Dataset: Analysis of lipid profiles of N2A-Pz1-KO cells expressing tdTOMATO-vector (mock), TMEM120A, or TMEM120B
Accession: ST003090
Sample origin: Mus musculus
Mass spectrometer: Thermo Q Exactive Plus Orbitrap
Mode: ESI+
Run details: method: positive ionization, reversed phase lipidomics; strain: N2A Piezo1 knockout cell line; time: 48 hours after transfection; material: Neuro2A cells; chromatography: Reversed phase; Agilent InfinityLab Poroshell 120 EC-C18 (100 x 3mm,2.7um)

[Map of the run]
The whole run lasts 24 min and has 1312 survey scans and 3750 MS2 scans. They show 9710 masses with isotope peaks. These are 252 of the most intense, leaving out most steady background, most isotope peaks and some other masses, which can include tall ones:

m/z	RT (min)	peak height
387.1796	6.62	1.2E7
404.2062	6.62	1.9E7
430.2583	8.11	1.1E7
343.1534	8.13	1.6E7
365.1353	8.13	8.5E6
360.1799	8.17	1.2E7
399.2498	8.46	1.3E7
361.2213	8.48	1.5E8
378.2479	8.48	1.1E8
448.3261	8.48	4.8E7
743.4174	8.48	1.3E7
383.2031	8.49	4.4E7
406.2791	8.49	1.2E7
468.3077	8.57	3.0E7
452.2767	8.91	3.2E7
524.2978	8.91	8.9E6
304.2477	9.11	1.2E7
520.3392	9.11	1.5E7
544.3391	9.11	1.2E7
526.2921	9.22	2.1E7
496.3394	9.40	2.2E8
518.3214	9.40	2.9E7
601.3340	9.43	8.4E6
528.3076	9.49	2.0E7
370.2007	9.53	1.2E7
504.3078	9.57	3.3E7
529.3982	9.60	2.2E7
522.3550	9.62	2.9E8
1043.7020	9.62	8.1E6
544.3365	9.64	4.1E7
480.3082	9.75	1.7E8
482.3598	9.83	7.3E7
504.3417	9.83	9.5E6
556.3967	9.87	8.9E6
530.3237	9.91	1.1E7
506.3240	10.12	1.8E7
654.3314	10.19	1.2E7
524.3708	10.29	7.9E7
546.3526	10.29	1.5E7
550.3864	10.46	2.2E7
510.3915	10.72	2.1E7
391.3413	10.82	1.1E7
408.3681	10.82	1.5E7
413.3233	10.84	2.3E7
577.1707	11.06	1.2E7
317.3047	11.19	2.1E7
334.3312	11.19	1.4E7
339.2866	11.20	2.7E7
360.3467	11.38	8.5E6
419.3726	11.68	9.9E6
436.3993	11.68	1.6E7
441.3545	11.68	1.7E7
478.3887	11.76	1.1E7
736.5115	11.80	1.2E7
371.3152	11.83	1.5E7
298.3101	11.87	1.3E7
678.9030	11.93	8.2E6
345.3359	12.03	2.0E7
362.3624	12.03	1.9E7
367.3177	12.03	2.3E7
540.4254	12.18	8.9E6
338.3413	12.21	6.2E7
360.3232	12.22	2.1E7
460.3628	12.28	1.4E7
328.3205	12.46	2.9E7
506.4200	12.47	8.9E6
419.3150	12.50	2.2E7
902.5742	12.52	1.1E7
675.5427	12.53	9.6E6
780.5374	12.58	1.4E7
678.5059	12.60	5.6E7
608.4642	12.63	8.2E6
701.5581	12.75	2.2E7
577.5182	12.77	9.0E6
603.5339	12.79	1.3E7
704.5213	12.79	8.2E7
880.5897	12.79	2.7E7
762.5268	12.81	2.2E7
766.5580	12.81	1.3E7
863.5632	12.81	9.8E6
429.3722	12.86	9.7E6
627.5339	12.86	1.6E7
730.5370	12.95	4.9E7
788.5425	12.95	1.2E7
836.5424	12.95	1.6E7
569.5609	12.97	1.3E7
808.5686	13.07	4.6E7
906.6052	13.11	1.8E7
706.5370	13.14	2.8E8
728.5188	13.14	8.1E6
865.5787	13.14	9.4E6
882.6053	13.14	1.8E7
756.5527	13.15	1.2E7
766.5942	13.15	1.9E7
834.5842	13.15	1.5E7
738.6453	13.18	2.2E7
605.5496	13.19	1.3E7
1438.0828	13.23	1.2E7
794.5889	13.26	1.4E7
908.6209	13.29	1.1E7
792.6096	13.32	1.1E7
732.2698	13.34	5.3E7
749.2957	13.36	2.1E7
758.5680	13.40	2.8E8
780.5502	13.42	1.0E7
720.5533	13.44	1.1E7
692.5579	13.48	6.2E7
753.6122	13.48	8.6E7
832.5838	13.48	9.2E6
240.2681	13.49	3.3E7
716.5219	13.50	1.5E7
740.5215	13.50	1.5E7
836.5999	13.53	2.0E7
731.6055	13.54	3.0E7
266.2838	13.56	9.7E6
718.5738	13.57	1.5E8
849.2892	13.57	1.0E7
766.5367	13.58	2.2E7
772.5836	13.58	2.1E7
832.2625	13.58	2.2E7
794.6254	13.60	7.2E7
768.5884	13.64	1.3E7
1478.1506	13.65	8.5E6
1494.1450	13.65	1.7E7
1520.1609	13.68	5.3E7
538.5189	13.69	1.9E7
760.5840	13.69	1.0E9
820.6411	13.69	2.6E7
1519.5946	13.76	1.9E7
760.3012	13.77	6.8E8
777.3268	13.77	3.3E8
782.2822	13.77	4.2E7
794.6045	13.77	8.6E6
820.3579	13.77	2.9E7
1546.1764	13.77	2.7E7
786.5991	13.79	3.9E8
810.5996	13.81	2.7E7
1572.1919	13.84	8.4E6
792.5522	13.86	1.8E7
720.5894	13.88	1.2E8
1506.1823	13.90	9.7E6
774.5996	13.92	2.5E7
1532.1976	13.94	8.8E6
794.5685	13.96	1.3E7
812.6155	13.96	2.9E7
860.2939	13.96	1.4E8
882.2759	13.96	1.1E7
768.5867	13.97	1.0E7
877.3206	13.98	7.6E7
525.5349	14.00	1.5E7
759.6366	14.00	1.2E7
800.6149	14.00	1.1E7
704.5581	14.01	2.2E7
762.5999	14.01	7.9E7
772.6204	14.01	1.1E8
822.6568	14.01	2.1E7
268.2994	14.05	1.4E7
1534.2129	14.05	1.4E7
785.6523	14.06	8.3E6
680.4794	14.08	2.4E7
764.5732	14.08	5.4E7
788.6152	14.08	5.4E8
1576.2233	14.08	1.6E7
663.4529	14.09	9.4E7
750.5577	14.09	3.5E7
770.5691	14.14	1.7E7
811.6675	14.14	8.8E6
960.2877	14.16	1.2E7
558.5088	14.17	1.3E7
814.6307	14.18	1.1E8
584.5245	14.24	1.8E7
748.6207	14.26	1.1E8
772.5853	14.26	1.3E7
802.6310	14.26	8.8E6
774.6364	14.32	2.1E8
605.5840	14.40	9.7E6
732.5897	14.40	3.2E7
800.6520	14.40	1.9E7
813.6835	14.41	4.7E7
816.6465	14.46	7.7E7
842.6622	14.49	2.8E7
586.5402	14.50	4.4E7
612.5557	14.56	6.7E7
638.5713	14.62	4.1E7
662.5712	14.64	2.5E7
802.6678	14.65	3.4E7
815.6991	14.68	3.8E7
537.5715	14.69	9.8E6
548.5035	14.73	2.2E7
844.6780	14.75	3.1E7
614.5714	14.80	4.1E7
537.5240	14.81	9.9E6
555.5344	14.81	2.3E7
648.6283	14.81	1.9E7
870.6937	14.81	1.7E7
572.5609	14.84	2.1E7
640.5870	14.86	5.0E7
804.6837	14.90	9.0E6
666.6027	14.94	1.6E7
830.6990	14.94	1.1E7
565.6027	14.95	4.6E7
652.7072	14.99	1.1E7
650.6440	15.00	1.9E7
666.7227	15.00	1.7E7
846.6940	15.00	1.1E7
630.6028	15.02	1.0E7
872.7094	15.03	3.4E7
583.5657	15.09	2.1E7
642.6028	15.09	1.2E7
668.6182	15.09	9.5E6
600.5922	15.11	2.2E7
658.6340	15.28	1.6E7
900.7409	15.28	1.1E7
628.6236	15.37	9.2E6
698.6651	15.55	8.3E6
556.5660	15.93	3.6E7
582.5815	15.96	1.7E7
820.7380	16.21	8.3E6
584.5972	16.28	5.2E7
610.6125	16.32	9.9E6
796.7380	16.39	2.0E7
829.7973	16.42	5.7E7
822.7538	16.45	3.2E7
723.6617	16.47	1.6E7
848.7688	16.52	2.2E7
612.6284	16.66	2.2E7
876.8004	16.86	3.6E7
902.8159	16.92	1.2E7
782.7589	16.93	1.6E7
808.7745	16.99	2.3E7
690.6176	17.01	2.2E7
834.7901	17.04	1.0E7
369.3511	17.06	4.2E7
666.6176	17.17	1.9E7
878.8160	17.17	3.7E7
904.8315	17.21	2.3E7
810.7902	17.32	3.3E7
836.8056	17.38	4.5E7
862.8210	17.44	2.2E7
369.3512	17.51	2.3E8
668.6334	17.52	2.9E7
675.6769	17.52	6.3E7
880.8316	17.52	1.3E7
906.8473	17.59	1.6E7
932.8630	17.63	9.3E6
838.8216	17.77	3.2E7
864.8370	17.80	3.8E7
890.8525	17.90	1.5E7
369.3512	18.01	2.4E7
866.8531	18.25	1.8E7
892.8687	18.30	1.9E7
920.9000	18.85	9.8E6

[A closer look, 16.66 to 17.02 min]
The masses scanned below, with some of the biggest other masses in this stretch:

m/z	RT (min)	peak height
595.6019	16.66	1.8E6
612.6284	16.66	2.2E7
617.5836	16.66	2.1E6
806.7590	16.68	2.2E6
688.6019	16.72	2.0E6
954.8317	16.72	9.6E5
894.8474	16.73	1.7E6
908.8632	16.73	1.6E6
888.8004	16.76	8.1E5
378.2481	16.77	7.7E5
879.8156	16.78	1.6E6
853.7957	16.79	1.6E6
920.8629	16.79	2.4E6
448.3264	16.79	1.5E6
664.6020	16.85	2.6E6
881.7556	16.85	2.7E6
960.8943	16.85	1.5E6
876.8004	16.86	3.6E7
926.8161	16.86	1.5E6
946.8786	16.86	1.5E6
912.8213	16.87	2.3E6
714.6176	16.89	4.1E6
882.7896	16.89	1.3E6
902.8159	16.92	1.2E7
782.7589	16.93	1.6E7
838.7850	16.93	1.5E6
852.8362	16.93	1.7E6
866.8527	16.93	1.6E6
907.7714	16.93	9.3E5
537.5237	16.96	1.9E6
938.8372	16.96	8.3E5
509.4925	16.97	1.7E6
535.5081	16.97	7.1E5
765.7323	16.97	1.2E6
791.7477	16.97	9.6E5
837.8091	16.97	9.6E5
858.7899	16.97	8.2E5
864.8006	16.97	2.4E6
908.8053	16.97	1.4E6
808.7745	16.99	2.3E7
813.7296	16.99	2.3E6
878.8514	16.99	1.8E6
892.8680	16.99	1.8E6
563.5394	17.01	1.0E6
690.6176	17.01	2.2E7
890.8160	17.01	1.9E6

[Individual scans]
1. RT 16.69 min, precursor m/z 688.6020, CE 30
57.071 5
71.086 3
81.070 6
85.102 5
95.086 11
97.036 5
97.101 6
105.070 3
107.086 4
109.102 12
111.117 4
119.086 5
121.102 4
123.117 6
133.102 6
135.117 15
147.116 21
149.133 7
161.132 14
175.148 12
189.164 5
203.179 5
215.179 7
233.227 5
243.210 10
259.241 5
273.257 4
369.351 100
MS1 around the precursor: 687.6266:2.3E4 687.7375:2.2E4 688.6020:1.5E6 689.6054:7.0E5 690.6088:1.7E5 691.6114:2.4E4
Lipid: CE 20:5 (C47H74O2, [M+NH4]+).
Peaks:
57.071 C4H9+
81.070 C6H9+
85.102 C6H13+
95.086 C7H11+
97.101 C7H13+
109.102 C8H13+
111.117 C8H15+
119.086 C9H11+
123.117 C9H15+
133.102 C10H13+
135.117 C10H15+
147.116 C11H15+
149.133 C11H17+
161.132 C12H17+
175.148 C13H19+
189.164 C14H21+
203.179 C15H23+
215.179 C16H23+
233.227 C17H29+
243.210 C18H27+

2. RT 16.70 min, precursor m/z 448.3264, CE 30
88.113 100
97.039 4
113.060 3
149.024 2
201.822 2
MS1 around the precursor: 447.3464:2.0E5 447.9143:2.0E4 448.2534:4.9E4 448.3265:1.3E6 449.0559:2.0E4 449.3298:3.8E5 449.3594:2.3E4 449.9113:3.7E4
By mass alone: 88.113 C5H14N+. Ranked ion formulas (unconfirmed): C23H46NO7+, score 0.83. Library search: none.

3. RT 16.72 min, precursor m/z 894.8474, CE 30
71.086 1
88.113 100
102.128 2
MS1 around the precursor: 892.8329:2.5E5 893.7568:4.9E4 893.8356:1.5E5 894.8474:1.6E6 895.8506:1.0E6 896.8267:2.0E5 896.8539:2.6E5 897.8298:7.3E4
The ion is C56H112NO6+.

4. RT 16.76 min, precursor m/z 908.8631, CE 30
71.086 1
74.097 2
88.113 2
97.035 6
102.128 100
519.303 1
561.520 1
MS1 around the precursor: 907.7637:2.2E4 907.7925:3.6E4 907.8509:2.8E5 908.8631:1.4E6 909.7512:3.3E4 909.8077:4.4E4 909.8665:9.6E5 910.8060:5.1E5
Best ion formula, uncertain: C57H114NO6+.

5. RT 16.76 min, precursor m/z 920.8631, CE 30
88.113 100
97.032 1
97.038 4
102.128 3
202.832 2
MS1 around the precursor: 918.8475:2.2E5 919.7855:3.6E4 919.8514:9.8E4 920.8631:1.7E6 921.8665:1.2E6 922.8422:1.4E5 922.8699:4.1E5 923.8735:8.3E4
Best ion formula, uncertain: C58H114NO6+.

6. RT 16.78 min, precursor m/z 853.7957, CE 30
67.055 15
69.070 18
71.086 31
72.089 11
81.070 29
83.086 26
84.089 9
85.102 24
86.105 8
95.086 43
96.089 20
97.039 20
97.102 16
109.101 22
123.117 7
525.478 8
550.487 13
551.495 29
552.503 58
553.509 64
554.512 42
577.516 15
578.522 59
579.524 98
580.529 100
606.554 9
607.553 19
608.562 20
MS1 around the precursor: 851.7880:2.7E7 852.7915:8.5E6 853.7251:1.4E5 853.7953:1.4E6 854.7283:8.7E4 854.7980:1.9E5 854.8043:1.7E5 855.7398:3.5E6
The ion is C52H105N2O6+. This ion alone may not settle the call.
Peaks:
67.055 C5H7+
69.070 C5H9+
71.086 C5H11+
81.070 C6H9+
83.086 C6H11+
85.102 C6H13+
95.086 C7H11+
97.039 C4H5N2O+
97.102 C7H13+
109.101 C8H13+
123.117 C9H15+
577.516 C32H69N2O6+
608.562 C38H74NO4+

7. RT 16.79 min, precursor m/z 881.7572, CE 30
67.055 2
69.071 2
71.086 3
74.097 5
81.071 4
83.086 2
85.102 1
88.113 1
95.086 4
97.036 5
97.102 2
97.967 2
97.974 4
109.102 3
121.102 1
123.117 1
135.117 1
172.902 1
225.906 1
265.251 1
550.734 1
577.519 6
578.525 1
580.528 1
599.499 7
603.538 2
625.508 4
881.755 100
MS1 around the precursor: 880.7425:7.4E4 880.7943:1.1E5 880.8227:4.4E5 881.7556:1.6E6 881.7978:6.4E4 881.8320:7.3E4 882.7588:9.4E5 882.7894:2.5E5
The ion is C55H102NaO6+. Class: Glycerolipids. This ion alone may not settle the call.
Peaks:
67.055 C5H7+
69.071 C5H9+
71.086 C5H11+
81.071 C6H9+
83.086 C6H11+
85.102 C6H13+
95.086 C7H11+
97.102 C7H13+
109.102 C8H13+
121.102 C9H13+
123.117 C9H15+
135.117 C10H15+
265.251 C16H34NaO+
603.538 C39H71O4+
881.755 C55H102NaO6+ (precursor)

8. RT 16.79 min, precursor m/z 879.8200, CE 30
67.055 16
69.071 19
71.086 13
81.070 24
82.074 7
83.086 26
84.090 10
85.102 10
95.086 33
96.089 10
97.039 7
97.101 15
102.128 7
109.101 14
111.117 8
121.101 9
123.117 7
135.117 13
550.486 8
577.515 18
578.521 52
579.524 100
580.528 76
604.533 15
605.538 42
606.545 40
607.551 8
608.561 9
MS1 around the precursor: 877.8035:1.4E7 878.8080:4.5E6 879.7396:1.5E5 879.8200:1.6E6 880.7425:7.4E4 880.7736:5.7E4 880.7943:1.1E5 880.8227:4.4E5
By mass alone: 135.117 C10H15+, 123.117 C9H15+, 121.101 C9H13+, 111.117 C8H15+, 109.101 C8H13+, 102.128 C6H16N+, 97.101 C7H13+, 95.086 C7H11+, 85.102 C6H13+, 83.086 C6H11+, 81.070 C6H9+, 67.055 C5H7+. No formula scored well. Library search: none.

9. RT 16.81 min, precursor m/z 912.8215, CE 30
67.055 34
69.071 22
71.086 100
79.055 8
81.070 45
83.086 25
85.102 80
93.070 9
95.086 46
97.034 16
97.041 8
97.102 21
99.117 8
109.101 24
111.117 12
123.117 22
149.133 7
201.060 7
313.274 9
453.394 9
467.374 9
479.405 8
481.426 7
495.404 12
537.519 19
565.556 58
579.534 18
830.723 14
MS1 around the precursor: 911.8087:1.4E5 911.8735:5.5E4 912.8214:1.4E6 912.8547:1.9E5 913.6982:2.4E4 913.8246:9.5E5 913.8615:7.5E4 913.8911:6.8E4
Best ion formula, uncertain: C55H110NO8+.
Peaks:
67.055 C5H7+
69.071 C5H9+
71.086 C5H11+
79.055 C6H7+
81.070 C6H9+
83.086 C6H11+
85.102 C6H13+
93.070 C7H9+
95.086 C7H11+
97.102 C7H13+
99.117 C7H15+
109.101 C8H13+
111.117 C8H15+
123.117 C9H15+
149.133 C11H17+
313.274 C19H37O3+
453.394 C28H53O4+
467.374 C28H51O5+
481.426 C30H57O4+
565.556 C37H73O3+

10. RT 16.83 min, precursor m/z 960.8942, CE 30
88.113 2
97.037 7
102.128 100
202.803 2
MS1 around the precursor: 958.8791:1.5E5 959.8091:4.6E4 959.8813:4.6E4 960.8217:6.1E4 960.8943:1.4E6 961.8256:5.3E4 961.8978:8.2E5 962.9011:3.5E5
Best ion formula, uncertain: C61H118NO6+. Class: Glycerolipids.

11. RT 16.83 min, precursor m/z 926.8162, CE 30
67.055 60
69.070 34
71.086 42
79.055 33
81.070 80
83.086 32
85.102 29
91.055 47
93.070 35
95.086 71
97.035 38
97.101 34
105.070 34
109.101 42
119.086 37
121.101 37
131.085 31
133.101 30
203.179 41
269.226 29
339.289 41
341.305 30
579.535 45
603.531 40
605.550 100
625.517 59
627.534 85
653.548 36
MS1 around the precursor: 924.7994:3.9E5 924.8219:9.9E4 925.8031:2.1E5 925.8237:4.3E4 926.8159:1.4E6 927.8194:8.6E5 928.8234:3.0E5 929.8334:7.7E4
Ion C59H108NO6+, likely [M+NH4]+ of C59H104O6; structure open.
Peaks:
67.055 C5H7+
69.070 C5H9+
71.086 C5H11+
79.055 C6H7+
81.070 C6H9+
83.086 C6H11+
85.102 C6H13+
91.055 C7H7+
93.070 C7H9+
95.086 C7H11+
97.101 C7H13+
105.070 C8H9+
109.101 C8H13+
119.086 C9H11+
121.101 C9H13+
131.085 C10H11+
133.101 C10H13+
203.179 C15H23+
341.305 C21H41O3+
579.535 C37H71O4+
605.550 C39H73O4+

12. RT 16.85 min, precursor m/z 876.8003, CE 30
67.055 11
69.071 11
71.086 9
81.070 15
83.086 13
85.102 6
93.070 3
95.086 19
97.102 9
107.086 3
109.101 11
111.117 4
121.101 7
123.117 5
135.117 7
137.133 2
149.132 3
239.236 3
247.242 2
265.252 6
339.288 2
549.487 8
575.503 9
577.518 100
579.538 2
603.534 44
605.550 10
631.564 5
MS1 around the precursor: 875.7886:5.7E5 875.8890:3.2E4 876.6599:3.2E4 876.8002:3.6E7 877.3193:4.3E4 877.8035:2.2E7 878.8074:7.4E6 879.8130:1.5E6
triacylglycerol; TG 52:2; C55H102O6; [M+NH4]+.
Peaks:
67.055 C5H7+
69.071 C5H9+
71.086 C5H11+
81.070 C6H9+
83.086 C6H11+
85.102 C6H13+
95.086 C7H11+
97.102 C7H13+
109.101 C8H13+
121.101 C9H13+
123.117 C9H15+
135.117 C10H15+
265.252 C18H33O+
575.503 C37H67O4+
605.550 C39H73O4+

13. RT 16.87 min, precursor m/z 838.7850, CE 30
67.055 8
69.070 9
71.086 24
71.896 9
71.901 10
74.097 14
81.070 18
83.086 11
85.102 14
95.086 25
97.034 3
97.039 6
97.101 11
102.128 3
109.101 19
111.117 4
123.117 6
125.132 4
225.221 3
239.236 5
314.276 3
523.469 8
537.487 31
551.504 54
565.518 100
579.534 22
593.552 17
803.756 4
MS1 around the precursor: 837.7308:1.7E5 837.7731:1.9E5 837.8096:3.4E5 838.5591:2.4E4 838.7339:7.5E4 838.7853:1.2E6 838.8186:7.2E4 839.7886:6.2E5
The ion is C52H104NO6+. Class: Glycerolipids.
Peaks:
67.055 C5H7+
69.070 C5H9+
71.086 C5H11+
81.070 C6H9+
83.086 C6H11+
85.102 C6H13+
95.086 C7H11+
97.101 C7H13+
109.101 C8H13+
123.117 C9H15+
125.132 C9H17+
551.504 C35H67O4+
593.552 C38H73O4+

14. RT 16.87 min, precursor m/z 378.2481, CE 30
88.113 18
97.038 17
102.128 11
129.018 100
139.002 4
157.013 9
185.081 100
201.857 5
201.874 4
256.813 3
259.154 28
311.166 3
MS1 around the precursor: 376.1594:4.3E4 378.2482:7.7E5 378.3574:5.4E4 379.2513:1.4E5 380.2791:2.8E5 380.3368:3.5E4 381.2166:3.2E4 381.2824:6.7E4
[M+NH4]+ of C18H32O7; probably Tributyl citrate, CCCCOC(=O)CC(O)(CC(=O)OCCCC)C(=O)OCCCC or a near isomer.
Peaks:
129.018 C5H5O4+
157.013 C6H5O5+
185.081 C9H13O4+
259.154 C13H23O5+ (C5H13NO2 lost)
Chance of each structure for C18H32O7 [M+NH4]+:
Tributyl citrate, CCCCOC(=O)CC(O)(CC(=O)OCCCC)C(=O)OCCCC: 0.39
tris(2-methylpropyl) 2-hydroxypropane-1,2,3-tricarboxylate, CC(C)COC(=O)CC(O)(CC(=O)OCC(C)C)C(=O)OCC(C)C: 0.04
not listed: 0.57

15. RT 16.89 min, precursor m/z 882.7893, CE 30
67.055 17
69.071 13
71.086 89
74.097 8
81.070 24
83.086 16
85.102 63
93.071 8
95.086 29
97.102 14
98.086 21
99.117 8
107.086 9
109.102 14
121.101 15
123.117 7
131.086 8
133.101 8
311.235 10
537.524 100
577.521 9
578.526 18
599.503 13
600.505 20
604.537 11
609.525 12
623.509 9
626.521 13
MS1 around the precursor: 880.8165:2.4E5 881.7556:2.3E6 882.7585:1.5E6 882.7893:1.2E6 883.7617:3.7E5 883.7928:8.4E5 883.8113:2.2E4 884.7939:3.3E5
The ion is C57H104NO5+. Class: Glycerolipids. The spectrum may be mixed.
Peaks:
67.055 C5H7+
69.071 C5H9+
71.086 C5H11+
81.070 C6H9+
83.086 C6H11+
85.102 C6H13+
93.071 C7H9+
95.086 C7H11+
97.102 C7H13+
99.117 C7H15+
107.086 C8H11+
109.102 C8H13+
121.101 C9H13+
123.117 C9H15+
131.086 C10H11+
133.101 C10H13+
577.521 C37H69O4+
599.503 C39H67O4+
609.525 C41H69O3+

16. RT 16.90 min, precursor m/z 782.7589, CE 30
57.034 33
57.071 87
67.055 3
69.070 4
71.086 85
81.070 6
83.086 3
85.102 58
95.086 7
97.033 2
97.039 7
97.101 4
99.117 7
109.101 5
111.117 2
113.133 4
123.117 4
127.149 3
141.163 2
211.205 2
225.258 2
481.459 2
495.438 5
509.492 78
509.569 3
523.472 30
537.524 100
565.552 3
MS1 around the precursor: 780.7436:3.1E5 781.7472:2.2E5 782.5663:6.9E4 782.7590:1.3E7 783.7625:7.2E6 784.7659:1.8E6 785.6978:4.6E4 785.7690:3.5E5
The ion is C49H100NO5+.
Peaks:
57.034 C3H5O+
57.071 C4H9+
69.070 C5H9+
71.086 C5H11+
81.070 C6H9+
85.102 C6H13+
95.086 C7H11+
97.101 C7H13+
99.117 C7H15+
109.101 C8H13+

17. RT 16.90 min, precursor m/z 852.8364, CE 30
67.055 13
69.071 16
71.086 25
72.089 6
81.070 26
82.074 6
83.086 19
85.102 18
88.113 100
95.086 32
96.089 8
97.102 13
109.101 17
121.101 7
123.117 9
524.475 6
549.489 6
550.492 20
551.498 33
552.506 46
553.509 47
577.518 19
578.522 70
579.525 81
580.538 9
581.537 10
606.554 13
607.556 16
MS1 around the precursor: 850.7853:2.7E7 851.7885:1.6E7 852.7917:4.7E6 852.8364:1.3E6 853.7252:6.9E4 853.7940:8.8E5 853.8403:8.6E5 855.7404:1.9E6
By mass alone: 123.117 C9H15+, 121.101 C9H13+, 109.101 C8H13+, 97.102 C7H13+, 95.086 C7H11+, 88.113 C5H14N+, 85.102 C6H13+, 83.086 C6H11+, 81.070 C6H9+. No formula scored well. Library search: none. The spectrum may be mixed.

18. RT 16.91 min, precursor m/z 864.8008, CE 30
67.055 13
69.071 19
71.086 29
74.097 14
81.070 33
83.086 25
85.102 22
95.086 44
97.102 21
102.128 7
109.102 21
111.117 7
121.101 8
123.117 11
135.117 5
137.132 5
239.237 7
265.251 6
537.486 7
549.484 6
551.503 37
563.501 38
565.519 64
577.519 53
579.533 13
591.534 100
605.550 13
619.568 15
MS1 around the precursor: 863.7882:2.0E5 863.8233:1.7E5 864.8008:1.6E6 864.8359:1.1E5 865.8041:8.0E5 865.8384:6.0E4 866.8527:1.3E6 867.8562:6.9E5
The ion is C54H106NO6+.
Peaks:
67.055 C5H7+
69.071 C5H9+
71.086 C5H11+
81.070 C6H9+
83.086 C6H11+
85.102 C6H13+
95.086 C7H11+
97.102 C7H13+
109.102 C8H13+
111.117 C8H15+
121.101 C9H13+
123.117 C9H15+
135.117 C10H15+
137.132 C10H17+
239.237 C16H31O+
551.503 C35H67O4+
577.519 C37H69O4+
605.550 C39H73O4+
619.568 C40H75O4+

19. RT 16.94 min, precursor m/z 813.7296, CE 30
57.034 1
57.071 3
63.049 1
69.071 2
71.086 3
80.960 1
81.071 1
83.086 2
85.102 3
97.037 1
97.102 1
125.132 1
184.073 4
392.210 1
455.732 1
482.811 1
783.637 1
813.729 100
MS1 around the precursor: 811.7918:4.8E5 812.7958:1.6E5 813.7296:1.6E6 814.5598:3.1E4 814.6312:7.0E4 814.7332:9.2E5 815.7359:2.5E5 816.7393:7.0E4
By mass alone: 125.132 C9H17+, 97.102 C7H13+, 85.102 C6H13+. No formula scored well. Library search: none.

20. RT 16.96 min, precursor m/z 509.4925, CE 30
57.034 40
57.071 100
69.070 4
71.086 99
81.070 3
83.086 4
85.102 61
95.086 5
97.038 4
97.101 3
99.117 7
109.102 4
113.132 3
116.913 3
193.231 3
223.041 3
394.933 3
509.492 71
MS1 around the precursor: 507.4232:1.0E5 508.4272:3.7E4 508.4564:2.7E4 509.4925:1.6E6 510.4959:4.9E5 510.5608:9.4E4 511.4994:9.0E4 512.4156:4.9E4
Best ion formula, uncertain: C33H65O3+.
Peaks:
57.034 C3H5O+
57.071 C4H9+
71.086 C5H11+
85.102 C6H13+
95.086 C7H11+
99.117 C7H15+
509.492 C33H65O3+ (precursor)

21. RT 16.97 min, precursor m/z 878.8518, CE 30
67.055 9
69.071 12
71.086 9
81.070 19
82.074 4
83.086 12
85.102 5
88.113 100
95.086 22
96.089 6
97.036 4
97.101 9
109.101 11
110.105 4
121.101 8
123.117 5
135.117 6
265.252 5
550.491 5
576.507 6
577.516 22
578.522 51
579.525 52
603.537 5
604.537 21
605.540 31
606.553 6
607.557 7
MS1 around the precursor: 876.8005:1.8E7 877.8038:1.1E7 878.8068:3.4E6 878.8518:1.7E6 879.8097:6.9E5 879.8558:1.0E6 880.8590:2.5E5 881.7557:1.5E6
By mass alone: 121.101 C9H13+, 109.101 C8H13+, 97.101 C7H13+, 95.086 C7H11+, 88.113 C5H14N+, 85.102 C6H13+, 83.086 C6H11+, 81.070 C6H9+, 71.086 C5H11+. No formula scored well. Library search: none. The spectrum may be mixed.

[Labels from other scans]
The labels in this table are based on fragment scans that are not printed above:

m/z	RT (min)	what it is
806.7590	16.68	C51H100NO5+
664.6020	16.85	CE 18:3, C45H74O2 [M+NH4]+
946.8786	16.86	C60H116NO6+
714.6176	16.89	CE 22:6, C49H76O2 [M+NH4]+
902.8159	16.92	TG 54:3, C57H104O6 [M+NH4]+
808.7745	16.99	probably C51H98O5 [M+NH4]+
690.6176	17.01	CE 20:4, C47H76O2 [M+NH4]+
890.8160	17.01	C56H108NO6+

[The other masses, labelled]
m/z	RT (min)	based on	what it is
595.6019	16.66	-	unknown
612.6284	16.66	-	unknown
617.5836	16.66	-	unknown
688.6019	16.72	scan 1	CE 20:5, C47H74O2 [M+NH4]+
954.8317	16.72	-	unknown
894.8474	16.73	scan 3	C56H112NO6+
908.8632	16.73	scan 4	tentatively C57H114NO6+
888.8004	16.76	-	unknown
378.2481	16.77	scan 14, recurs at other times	likely Tributyl citrate or an isomer, C18H32O7 [M+NH4]+, usually a lab contaminant (perhaps background, or a peak's tail)
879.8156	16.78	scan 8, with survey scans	probably an isotope peak of 876.8004
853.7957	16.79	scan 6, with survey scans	probably an isotope peak of 850.7849, and not the ion that its scan alone suggests
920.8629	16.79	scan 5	tentatively C58H114NO6+
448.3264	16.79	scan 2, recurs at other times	unknown (perhaps background, or a peak's tail)
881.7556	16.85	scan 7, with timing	probably [M+Na]+ of the molecule that gives 876.8004 (TG 52:2)
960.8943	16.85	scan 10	tentatively C61H118NO6+
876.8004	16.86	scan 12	TG 52:2, C55H102O6 [M+NH4]+
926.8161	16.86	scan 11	probably C59H104O6 [M+NH4]+
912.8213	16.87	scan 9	tentatively C55H110NO8+
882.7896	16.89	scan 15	C57H104NO5+ (the spectrum may be mixed)
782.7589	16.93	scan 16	C49H100NO5+
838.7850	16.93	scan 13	C52H104NO6+
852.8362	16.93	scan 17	unknown
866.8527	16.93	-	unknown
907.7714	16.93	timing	probably [M+Na]+ of the molecule that gives 902.8159 (TG 54:3)
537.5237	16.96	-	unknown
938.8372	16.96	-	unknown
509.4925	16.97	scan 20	tentatively C33H65O3+
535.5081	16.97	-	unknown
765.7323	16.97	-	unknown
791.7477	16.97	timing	probably [M+H]+ of the molecule that gives 808.7745 (C51H98O5)
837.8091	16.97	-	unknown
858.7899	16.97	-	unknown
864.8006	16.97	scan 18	C54H106NO6+
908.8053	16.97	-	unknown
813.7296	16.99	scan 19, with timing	probably [M+Na]+ of the molecule that gives 808.7745 (C51H98O5)
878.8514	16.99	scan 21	unknown
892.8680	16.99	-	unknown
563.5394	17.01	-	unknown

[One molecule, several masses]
- At 16.86 min, 2 masses probably come from one molecule, TG 52:2 (C55H102O6): 876.8004 [M+NH4]+ and 881.7556 [M+Na]+.
- At 16.92 min, 2 masses probably come from one molecule, TG 54:3 (C57H104O6): 902.8159 [M+NH4]+ and 907.7714 [M+Na]+.
- At 16.99 min, 3 masses probably come from one molecule, C51H98O5: 808.7745 [M+NH4]+, 791.7477 [M+H]+ and 813.7296 [M+Na]+.